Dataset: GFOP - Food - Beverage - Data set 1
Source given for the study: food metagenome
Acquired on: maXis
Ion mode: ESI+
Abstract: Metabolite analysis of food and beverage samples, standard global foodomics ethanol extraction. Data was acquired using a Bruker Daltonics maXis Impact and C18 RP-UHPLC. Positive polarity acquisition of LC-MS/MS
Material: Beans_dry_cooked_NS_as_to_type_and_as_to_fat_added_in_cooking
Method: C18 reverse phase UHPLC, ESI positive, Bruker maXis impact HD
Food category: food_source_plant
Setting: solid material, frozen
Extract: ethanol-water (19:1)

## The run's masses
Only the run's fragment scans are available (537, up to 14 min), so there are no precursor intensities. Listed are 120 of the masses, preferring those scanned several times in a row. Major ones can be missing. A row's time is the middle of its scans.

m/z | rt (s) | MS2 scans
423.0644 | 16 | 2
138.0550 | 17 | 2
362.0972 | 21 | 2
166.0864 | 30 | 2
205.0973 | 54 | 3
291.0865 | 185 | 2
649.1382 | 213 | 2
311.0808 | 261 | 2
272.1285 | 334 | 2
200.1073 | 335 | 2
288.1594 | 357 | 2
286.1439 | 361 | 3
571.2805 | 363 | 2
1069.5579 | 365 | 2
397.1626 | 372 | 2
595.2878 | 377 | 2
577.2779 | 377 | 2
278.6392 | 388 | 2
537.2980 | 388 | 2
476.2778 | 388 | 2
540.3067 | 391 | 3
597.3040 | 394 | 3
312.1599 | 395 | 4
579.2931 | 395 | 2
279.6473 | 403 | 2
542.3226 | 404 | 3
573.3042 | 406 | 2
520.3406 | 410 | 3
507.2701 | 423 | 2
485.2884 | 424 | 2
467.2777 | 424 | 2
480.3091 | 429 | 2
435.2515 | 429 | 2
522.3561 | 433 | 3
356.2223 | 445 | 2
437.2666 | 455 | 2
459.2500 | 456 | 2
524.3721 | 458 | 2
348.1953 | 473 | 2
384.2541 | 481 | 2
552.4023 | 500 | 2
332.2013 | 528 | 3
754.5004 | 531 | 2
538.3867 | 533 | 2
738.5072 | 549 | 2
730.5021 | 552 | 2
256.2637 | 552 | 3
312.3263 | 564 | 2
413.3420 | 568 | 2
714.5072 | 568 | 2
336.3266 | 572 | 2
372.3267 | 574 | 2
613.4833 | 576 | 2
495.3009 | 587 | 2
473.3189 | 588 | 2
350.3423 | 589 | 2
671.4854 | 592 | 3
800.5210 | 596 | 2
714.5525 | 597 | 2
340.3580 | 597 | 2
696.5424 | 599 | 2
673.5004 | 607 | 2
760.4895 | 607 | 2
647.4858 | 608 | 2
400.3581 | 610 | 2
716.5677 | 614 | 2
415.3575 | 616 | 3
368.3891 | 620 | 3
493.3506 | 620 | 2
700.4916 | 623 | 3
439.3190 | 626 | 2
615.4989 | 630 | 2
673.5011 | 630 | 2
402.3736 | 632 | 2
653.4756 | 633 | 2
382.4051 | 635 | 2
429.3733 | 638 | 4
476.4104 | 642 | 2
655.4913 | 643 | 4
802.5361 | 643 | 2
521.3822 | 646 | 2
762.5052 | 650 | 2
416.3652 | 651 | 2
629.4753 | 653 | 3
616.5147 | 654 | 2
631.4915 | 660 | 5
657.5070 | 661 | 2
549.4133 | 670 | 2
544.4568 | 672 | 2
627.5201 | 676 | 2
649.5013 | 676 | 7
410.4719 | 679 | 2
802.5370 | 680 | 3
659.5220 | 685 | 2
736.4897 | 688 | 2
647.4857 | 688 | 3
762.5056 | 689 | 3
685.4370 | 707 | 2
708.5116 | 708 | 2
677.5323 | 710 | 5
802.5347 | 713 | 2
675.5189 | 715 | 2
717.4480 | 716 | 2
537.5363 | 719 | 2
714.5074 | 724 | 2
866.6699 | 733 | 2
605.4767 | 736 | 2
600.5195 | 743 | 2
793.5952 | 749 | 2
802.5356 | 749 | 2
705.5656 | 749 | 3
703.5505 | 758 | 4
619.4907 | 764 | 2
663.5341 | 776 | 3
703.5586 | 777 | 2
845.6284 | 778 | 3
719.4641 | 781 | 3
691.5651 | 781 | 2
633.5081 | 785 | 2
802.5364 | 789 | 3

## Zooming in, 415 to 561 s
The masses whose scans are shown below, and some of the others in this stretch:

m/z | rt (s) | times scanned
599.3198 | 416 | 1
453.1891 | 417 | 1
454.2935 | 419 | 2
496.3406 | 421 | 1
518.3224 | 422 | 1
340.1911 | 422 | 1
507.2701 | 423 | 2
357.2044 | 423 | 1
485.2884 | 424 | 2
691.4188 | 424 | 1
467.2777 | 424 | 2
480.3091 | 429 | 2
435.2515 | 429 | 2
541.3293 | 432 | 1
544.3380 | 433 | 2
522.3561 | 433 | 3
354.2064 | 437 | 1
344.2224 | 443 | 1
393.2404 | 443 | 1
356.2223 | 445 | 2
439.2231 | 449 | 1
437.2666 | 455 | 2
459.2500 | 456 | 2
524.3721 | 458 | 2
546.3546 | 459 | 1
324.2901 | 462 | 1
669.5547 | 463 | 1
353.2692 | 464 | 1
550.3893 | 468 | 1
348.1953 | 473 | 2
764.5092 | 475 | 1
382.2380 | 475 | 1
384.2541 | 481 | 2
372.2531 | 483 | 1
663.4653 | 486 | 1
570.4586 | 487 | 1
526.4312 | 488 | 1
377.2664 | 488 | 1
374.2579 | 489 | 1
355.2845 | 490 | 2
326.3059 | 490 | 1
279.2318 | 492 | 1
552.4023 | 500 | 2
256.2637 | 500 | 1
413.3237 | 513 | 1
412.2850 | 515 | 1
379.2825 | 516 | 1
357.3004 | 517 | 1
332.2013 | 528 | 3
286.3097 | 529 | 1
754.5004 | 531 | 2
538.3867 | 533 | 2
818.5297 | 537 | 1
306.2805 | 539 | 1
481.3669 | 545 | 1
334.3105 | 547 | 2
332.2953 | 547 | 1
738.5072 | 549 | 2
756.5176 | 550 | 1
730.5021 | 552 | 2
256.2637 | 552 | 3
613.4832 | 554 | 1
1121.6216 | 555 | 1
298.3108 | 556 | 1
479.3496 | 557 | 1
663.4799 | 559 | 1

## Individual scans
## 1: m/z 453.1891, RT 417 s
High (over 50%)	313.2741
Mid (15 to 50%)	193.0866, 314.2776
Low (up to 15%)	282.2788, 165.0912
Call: Best ion formula, uncertain: C24H30NaO7+. Some main peaks are unassigned, so the spectrum may be mixed.

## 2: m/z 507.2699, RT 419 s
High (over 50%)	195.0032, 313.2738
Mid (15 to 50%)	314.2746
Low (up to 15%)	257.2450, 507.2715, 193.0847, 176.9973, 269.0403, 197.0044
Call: Likely the lipid LPG 16:0 (C22H45O9P, [M+Na]+).

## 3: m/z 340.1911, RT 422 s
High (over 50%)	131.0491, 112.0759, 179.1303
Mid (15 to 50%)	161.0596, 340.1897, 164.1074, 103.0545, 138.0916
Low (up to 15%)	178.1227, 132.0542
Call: Composition C21H26NO3+; not identified further.

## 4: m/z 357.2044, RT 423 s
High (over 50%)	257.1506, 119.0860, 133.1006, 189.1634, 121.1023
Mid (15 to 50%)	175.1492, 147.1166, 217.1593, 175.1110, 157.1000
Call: Ion C20H30NaO4+, likely [M+Na]+ of C20H30O4; structure open.
Structure candidates for C20H30O4 [M+Na]+, most likely first:
0.18 Crispanone, CC=C(C)C(=O)OC1C=C(C)CCC2(O)C(C(C)C)CC(=O)C12C
0.09 Lapidine, CC=C(C)C(=O)OC1CC(C)=CC(=O)C2(C)CCC(O)(C(C)C)C12
0.73 other

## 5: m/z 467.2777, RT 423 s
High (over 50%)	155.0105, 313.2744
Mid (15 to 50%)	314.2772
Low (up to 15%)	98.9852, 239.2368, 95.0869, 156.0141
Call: Composition C22H44O8P+; not identified further.

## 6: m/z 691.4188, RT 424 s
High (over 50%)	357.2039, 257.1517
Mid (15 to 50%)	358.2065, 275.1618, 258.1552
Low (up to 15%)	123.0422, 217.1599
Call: Elutes with scan 4, and the two masses fit one molecule, C20H30O4, as [M+Na]+ there and [2M+Na]+ here. The ion is then C40H60NaO8+.

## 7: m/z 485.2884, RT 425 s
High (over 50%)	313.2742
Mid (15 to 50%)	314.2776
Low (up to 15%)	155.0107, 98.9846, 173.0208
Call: Appears at about the same time as scan 2, and the two masses fit one molecule, C22H45O9P, as [M+Na]+ there and [M+H]+ here. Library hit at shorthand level: LPG 16:0 | C22H45O9P | [M+H]+.

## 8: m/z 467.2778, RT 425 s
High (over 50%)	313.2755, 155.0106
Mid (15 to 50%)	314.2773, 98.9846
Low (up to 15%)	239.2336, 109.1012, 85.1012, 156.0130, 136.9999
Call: Composition C22H44O8P+; not identified further.

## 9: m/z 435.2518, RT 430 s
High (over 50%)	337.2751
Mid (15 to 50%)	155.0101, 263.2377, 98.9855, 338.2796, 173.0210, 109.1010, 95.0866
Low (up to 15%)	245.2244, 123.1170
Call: Precursor loses H3PO4 to 337.2751. A weak lead: LPA 18:2, C21H39O7P, [M+H]+.

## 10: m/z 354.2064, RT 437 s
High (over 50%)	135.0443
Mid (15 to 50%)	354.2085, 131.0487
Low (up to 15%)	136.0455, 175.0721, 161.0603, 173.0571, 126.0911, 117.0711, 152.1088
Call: Best ion formula, uncertain: C22H28NO3+.

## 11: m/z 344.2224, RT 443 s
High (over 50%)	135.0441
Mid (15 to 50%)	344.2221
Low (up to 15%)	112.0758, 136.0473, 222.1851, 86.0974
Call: C21H29NO3, seen as [M+H]+. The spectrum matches Piperolein B, O=C(CCCCCCC=Cc1ccc2c(c1)OCO2)N1CCCCC1 (MSI level 2).

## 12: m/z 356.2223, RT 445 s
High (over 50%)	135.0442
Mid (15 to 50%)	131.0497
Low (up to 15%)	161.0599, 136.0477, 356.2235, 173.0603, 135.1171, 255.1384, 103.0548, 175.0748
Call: Composition C22H30NO3+; not identified further.

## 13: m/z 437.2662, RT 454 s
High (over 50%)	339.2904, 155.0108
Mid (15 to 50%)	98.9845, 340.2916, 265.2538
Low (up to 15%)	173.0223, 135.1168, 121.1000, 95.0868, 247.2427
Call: C21H41O7P, [M+H]+: LPA 18:1 or an isomer (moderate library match).

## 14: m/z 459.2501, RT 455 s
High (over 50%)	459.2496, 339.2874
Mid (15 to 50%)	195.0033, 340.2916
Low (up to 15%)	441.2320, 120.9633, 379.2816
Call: Elutes with scan 13, and the two masses fit one molecule, C21H41O7P, as [M+H]+ there and [M+Na]+ here. [M+Na]+ of LPA 18:1, C21H41O7P; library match, given at the level the spectrum supports.

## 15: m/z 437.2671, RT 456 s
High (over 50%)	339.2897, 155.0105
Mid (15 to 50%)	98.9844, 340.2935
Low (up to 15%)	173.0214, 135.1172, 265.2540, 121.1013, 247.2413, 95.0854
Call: Appears at about the same time as scan 14, and together they fit one molecule, C21H41O7P, as [M+Na]+ there and [M+H]+ here. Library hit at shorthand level: LPA 18:1 | C21H41O7P | [M+H]+.

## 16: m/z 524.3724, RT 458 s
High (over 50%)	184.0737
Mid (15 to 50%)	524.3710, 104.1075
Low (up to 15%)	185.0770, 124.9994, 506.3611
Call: Lipid: LPC 18:0 (C26H54NO7P, [M+H]+).

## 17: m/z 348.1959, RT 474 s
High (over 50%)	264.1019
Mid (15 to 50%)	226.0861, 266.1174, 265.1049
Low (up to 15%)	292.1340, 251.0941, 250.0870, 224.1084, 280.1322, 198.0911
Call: [M+H]+ of Mahanine (C23H25NO2); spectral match. CC(C)=CCCC1(C)C=Cc2c(c(C)cc3c2[nH]c2cc(O)ccc23)O1 Ambiguous: Pyrafoline D (CC(C)=CCCC1(C)C=Cc2c(ccc3c2[nH]c2cc(O)c(C)cc23)O1) fits too.

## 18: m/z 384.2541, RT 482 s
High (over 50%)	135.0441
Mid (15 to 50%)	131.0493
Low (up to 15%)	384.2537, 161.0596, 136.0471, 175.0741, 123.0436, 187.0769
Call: Putatively guineensine (C24H33NO3, [M+H]+): CC(C)CNC(=O)C=CC=CCCCCCCC=Cc1ccc2c(c1)OCO2 The spectrum does not place double bonds or branches.

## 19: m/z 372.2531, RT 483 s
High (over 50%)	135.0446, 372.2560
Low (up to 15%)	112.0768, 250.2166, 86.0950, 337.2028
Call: Tentative formulas, best first: C23H34NO3+ 0.69. Top candidate: [M+H]+ of C23H33NO3.

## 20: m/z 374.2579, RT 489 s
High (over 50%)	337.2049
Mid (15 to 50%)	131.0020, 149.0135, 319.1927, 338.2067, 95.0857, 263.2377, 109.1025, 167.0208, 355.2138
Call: Low-mass fragments fit 95.0857 C7H11+.

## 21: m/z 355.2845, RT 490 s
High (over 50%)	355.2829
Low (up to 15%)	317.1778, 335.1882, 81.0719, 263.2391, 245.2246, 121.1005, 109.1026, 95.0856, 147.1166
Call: Best ion formula, uncertain: C21H39O4+.

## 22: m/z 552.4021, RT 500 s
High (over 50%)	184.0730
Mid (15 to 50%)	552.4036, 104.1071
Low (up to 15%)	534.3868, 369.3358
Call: Lipid: LPC 20:0 (C28H58NO7P, [M+H]+).

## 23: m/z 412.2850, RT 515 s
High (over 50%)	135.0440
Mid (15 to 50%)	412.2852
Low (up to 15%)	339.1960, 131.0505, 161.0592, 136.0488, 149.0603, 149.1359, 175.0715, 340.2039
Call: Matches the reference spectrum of Brachystamide b. Formula C26H37NO3, ion [M+H]+, structure CC(C)CNC(=O)C=CC=CCCCCCCCCC=Cc1ccc2c(c1)OCO2. Branching and double-bond position are not determined by this spectrum.

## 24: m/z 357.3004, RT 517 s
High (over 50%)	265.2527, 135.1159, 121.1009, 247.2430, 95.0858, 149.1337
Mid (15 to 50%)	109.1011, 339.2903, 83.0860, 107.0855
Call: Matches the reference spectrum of MG 18:1: C21H40O4, ion [M+H]+.

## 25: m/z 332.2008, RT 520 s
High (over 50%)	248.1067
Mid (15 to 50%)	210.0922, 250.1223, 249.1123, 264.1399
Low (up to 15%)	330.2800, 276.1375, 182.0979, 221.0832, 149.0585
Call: [M+H]+ of C23H25NO; a weak lead is Mahanimbine, CC(C)=CCCC1(C)C=Cc2c(c(C)cc3c2[nH]c2ccccc23)O1 or something close to it.
Structure candidates for C23H25NO [M+H]+, most likely first:
0.36 Mahanimbine, CC(C)=CCCC1(C)C=Cc2c(c(C)cc3c2[nH]c2ccccc23)O1
0.11 CC(C)=CCCC1(C)C=Cc2c(ccc3c2[nH]c2ccc(C)cc23)O1
0.06 CC(C)=CCCC1(C)C=Cc2c(ccc3[nH]c4ccc(C)cc4c23)O1
0.06 C=C(C)C1CCC2(C)CC1c1c(c(C)cc3c1[nH]c1ccccc13)O2
0.05 C=C(C)C1CCC2(C)CC1c1c(ccc3c1[nH]c1ccc(C)cc13)O2
0.36 other

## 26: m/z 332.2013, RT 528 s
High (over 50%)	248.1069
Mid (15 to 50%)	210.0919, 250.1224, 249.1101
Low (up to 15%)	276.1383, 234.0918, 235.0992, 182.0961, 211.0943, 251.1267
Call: Tentative: Mahanimbine (C23H25NO, [M+H]+), CC(C)=CCCC1(C)C=Cc2c(c(C)cc3c2[nH]c2ccccc23)O1, or a close isomer.

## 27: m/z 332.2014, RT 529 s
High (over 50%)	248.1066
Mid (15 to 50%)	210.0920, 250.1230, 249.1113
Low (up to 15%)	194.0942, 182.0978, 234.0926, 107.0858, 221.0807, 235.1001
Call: [M+H]+ of C23H25NO; a weak lead is Mahanimbine, CC(C)=CCCC1(C)C=Cc2c(c(C)cc3c2[nH]c2ccccc23)O1 or something close to it.
Structure candidates for C23H25NO [M+H]+, most likely first:
0.36 Mahanimbine, CC(C)=CCCC1(C)C=Cc2c(c(C)cc3c2[nH]c2ccccc23)O1
0.11 CC(C)=CCCC1(C)C=Cc2c(ccc3c2[nH]c2ccc(C)cc23)O1
0.06 CC(C)=CCCC1(C)C=Cc2c(ccc3[nH]c4ccc(C)cc4c23)O1
0.06 C=C(C)C1CCC2(C)CC1c1c(c(C)cc3c1[nH]c1ccccc13)O2
0.05 C=C(C)C1CCC2(C)CC1c1c(ccc3c1[nH]c1ccc(C)cc13)O2
0.36 other

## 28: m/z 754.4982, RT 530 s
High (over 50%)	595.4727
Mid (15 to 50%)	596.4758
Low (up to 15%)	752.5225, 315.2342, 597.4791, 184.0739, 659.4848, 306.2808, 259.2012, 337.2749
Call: Composition C41H73NO9P+; not identified further.

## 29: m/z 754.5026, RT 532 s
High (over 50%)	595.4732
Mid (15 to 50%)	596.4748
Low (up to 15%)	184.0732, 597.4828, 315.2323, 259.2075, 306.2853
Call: Composition C41H73NO9P+; not identified further.

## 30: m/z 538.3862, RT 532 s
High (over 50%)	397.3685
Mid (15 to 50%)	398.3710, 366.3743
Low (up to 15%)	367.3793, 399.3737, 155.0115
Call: LPE 22:0, C27H56NO7P, [M+H]+; lysophosphatidylethanolamine by its class-specific fragments.

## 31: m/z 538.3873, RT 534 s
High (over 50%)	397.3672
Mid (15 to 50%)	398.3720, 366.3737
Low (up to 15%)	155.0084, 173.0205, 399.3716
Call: Level 3: LPE 22:0 | C27H56NO7P | [M+H]+. Branching and the place of the chain on the backbone are not determined.

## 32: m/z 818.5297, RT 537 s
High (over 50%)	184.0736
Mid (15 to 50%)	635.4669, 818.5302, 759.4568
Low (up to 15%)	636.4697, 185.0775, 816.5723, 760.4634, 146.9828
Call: Precursor loses C3H9N to 759.4568. Best ion formula, uncertain: C44H78NNaO9P+.

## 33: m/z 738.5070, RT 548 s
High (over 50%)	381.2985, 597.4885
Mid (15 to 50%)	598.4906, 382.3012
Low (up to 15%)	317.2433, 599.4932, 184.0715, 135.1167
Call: Precursor loses C2H8NO4P to 597.4885. Composition C41H73NO8P+; not identified further.

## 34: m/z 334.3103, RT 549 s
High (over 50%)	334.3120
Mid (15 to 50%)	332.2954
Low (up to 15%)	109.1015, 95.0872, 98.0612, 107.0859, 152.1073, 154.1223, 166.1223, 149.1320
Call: Composition C22H40NO+; not identified further.

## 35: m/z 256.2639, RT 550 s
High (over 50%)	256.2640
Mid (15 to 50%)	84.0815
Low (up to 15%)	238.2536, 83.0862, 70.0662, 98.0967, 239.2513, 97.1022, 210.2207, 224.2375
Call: Ion C16H34NO+, likely [M+H]+ of C16H33NO; structure open.

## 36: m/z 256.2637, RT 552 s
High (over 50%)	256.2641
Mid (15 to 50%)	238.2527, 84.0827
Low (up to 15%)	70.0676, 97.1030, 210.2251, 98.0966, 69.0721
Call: Precursor loses H2O to 238.2527. Composition C16H34NO+; not identified further. This scan alone may not settle the call.

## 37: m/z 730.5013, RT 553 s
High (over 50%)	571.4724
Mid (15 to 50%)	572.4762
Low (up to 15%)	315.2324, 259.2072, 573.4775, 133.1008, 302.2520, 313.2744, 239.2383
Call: Best ion formula, uncertain: C39H73NO9P+.

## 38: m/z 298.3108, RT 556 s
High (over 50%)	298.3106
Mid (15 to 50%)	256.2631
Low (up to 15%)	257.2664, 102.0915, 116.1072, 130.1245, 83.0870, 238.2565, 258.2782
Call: Ion C19H40NO+, likely [M+H]+ of C19H39NO; structure open. Class: Fatty Acyls.

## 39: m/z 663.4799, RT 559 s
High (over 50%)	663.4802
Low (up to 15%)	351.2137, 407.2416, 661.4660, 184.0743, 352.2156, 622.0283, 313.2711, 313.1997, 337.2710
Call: Ion C37H68NaO8+, likely [M+Na]+ of C37H68O8; structure open.

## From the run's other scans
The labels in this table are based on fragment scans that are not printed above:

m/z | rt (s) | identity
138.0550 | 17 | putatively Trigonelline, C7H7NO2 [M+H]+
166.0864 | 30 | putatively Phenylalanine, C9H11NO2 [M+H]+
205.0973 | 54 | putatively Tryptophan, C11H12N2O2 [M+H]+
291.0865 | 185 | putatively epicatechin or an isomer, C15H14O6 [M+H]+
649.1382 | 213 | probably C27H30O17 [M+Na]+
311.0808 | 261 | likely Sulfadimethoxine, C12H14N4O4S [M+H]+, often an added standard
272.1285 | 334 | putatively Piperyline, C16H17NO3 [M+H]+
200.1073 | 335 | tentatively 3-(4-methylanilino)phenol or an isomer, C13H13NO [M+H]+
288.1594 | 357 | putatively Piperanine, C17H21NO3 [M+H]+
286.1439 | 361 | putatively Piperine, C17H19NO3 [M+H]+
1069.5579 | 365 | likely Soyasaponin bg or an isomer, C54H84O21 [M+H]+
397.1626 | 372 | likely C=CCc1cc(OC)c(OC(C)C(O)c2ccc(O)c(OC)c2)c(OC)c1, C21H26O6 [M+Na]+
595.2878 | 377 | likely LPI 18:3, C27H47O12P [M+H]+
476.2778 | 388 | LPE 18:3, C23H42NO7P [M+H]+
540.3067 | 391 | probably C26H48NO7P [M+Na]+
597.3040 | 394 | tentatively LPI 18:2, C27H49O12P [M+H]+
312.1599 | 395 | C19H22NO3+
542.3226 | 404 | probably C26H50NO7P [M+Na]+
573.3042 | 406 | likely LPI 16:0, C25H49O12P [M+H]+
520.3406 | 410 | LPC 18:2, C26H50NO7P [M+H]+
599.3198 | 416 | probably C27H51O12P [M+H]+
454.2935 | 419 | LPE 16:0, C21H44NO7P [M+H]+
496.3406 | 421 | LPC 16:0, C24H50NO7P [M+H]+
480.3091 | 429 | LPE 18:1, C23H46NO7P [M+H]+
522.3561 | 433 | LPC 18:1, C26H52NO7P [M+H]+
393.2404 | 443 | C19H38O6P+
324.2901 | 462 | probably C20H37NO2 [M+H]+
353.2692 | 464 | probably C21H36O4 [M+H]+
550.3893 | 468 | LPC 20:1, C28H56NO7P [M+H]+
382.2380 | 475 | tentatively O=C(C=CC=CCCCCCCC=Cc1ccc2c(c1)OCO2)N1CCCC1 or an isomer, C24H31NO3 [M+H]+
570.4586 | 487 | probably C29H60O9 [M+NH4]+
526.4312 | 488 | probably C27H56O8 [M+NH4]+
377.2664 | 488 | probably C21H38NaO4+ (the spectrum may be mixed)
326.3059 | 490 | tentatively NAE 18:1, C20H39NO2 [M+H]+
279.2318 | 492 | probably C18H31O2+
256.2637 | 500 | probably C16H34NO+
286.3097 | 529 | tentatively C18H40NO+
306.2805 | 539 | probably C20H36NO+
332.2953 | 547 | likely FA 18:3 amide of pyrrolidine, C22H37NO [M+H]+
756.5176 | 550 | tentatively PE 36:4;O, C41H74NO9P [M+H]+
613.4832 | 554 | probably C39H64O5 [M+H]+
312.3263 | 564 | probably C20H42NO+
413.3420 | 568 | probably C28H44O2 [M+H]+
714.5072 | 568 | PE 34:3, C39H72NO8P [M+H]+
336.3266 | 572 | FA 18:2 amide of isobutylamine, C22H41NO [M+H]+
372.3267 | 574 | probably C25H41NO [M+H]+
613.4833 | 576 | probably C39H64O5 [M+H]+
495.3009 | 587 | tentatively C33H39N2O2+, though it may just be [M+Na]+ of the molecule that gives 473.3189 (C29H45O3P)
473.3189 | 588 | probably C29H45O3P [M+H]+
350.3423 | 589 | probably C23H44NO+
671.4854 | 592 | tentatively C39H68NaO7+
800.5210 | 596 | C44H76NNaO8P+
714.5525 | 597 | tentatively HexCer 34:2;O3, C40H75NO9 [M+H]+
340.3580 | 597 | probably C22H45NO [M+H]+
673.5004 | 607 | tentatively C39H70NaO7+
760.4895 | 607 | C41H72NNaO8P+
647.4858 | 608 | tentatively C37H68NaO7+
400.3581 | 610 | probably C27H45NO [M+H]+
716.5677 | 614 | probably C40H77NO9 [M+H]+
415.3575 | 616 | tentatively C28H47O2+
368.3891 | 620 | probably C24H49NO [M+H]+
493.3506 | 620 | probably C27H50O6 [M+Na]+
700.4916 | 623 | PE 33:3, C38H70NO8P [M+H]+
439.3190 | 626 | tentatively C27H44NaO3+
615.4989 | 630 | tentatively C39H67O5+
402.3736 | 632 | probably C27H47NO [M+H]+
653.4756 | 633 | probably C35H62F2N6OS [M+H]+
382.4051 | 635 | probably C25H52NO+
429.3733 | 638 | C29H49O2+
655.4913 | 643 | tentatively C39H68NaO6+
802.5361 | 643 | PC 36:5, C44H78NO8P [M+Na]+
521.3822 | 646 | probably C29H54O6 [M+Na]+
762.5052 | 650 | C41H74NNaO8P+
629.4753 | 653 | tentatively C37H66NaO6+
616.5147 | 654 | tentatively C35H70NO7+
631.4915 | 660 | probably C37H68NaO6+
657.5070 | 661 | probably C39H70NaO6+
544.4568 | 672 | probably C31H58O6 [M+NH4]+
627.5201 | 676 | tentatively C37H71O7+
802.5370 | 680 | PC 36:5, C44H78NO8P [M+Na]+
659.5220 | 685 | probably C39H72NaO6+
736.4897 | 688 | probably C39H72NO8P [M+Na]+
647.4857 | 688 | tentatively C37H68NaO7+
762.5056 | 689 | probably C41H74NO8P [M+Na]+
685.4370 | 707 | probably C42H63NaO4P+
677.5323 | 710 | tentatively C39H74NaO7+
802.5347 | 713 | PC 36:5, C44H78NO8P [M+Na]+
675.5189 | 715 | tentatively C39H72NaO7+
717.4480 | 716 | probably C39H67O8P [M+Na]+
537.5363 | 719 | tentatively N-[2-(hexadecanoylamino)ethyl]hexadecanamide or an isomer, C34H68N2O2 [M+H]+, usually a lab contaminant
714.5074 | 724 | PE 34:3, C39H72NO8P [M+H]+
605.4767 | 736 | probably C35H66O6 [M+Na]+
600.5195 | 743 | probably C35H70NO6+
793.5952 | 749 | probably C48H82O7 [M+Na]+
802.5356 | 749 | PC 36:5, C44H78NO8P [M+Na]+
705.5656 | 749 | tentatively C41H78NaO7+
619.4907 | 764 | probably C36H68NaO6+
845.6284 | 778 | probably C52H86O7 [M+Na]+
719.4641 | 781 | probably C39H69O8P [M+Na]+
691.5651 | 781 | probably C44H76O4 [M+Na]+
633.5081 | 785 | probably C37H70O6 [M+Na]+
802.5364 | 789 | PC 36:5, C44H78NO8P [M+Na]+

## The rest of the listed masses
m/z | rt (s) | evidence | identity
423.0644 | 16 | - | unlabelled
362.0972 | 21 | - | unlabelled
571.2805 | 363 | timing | probably [2M+H]+ of the molecule that gives 286.1439 (putatively Piperine)
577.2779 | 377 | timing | probably [M+H-H2O]+ of the molecule that gives 595.2878 (likely LPI 18:3)
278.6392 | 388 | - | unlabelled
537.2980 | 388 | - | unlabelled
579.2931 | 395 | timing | probably [M+H-H2O]+ of the molecule that gives 597.3040 (tentatively LPI 18:2)
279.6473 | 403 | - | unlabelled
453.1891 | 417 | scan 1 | tentatively C24H30NaO7+ (the spectrum may be mixed)
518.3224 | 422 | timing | probably [M+Na]+ of the molecule that gives 496.3406 (LPC 16:0)
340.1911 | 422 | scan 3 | C21H26NO3+
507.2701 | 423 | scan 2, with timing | probably [M+Na]+ of the molecule that gives 485.2884 (putatively LPG 16:0)
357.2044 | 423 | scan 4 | probably C20H30O4 [M+Na]+
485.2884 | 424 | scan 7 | putatively LPG 16:0, C22H45O9P [M+H]+
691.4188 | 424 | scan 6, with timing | probably [2M+Na]+ of the molecule that gives 357.2044 (C20H30O4)
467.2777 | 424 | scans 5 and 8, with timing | probably [M+H-H2O]+ of the molecule that gives 485.2884 (putatively LPG 16:0)
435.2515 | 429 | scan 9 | tentatively LPA 18:2, C21H39O7P [M+H]+
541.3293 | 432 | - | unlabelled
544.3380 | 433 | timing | probably [M+Na]+ of the molecule that gives 522.3561 (LPC 18:1)
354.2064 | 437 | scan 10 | tentatively C22H28NO3+
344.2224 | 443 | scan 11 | putatively Piperolein B, C21H29NO3 [M+H]+
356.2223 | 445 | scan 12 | C22H30NO3+
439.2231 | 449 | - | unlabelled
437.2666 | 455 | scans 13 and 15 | putatively LPA 18:1, C21H41O7P [M+H]+
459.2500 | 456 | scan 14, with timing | probably [M+Na]+ of the molecule that gives 437.2666 (putatively LPA 18:1)
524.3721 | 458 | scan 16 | LPC 18:0, C26H54NO7P [M+H]+
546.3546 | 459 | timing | probably [M+Na]+ of the molecule that gives 524.3721 (LPC 18:0)
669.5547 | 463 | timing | probably [2M+Na]+ of the molecule that gives 324.2901 (C20H37NO2)
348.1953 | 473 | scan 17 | putatively Mahanine or an isomer, C23H25NO2 [M+H]+
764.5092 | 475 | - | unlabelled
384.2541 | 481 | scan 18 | putatively guineensine or an isomer, C24H33NO3 [M+H]+
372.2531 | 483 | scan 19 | unlabelled
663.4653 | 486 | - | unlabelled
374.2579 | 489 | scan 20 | unlabelled
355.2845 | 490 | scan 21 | tentatively C21H39O4+
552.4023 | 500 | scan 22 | LPC 20:0, C28H58NO7P [M+H]+
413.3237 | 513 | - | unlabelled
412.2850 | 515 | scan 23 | putatively Brachystamide b or an isomer, C26H37NO3 [M+H]+
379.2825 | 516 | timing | probably [M+Na]+ of the molecule that gives 357.3004 (putatively MG 18:1)
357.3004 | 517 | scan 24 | putatively MG 18:1, C21H40O4 [M+H]+
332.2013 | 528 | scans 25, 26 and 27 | tentatively Mahanimbine or an isomer, C23H25NO [M+H]+
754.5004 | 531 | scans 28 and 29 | C41H73NO9P+
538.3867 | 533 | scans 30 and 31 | LPE 22:0, C27H56NO7P [M+H]+
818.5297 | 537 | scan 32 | tentatively C44H78NNaO9P+
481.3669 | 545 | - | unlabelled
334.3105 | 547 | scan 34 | probably C22H40NO+
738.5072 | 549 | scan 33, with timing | probably [M+H-H2O]+ of the molecule that gives 756.5176 (tentatively PE 36:4;O)
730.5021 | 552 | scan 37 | tentatively C39H73NO9P+
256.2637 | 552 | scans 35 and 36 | probably C16H33NO [M+H]+
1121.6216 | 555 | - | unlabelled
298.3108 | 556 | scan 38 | probably C19H39NO [M+H]+
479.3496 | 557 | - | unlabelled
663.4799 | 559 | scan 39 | probably C37H68O8 [M+Na]+
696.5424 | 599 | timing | probably [M+H-H2O]+ of the molecule that gives 714.5525 (tentatively HexCer 34:2;O3)
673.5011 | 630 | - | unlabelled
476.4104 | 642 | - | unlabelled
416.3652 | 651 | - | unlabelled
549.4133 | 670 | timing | probably [M+Na]+ of the molecule that gives 544.4568 (C31H58O6)
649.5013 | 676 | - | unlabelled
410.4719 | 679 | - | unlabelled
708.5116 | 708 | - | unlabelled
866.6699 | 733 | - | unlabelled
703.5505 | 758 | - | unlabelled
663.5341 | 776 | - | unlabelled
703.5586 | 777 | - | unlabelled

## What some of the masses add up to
- At 361 s, 2 masses probably come from one molecule, putatively Piperine (C17H19NO3): 286.1439 [M+H]+ and 571.2805 [2M+H]+.
- At 377 s, 2 masses probably come from one molecule, likely LPI 18:3 (C27H47O12P): 595.2878 [M+H]+ and 577.2779 [M+H-H2O]+.
- At 394 s, 2 masses probably come from one molecule, tentatively LPI 18:2 (C27H49O12P): 597.3040 [M+H]+ and 579.2931 [M+H-H2O]+.
- At 421 s, 2 masses probably come from one molecule, LPC 16:0 (C24H50NO7P): 496.3406 [M+H]+ and 518.3224 [M+Na]+.
- At 423 s, 2 masses probably come from one molecule, C20H30O4: 357.2044 [M+Na]+ and 691.4188 [2M+Na]+.
- At 424 s, 3 masses probably come from one molecule, putatively LPG 16:0 (C22H45O9P): 485.2884 [M+H]+, 507.2701 [M+Na]+ and 467.2777 [M+H-H2O]+.
- At 433 s, 2 masses probably come from one molecule, LPC 18:1 (C26H52NO7P): 522.3561 [M+H]+ and 544.3380 [M+Na]+.
- At 455 s, 2 masses probably come from one molecule, putatively LPA 18:1 (C21H41O7P): 437.2666 [M+H]+ and 459.2500 [M+Na]+.
- At 458 s, 2 masses probably come from one molecule, LPC 18:0 (C26H54NO7P): 524.3721 [M+H]+ and 546.3546 [M+Na]+.
- At 462 s, 2 masses probably come from one molecule, C20H37NO2: 324.2901 [M+H]+ and 669.5547 [2M+Na]+.
- At 517 s, 2 masses probably come from one molecule, putatively MG 18:1 (C21H40O4): 357.3004 [M+H]+ and 379.2825 [M+Na]+.
- At 550 s, 2 masses probably come from one molecule, tentatively PE 36:4;O (C41H74NO9P): 756.5176 [M+H]+ and 738.5072 [M+H-H2O]+.
- At 597 s, 2 masses probably come from one molecule, tentatively HexCer 34:2;O3 (C40H75NO9): 714.5525 [M+H]+ and 696.5424 [M+H-H2O]+.
- At 672 s, 2 masses probably come from one molecule, C31H58O6: 544.4568 [M+NH4]+ and 549.4133 [M+Na]+.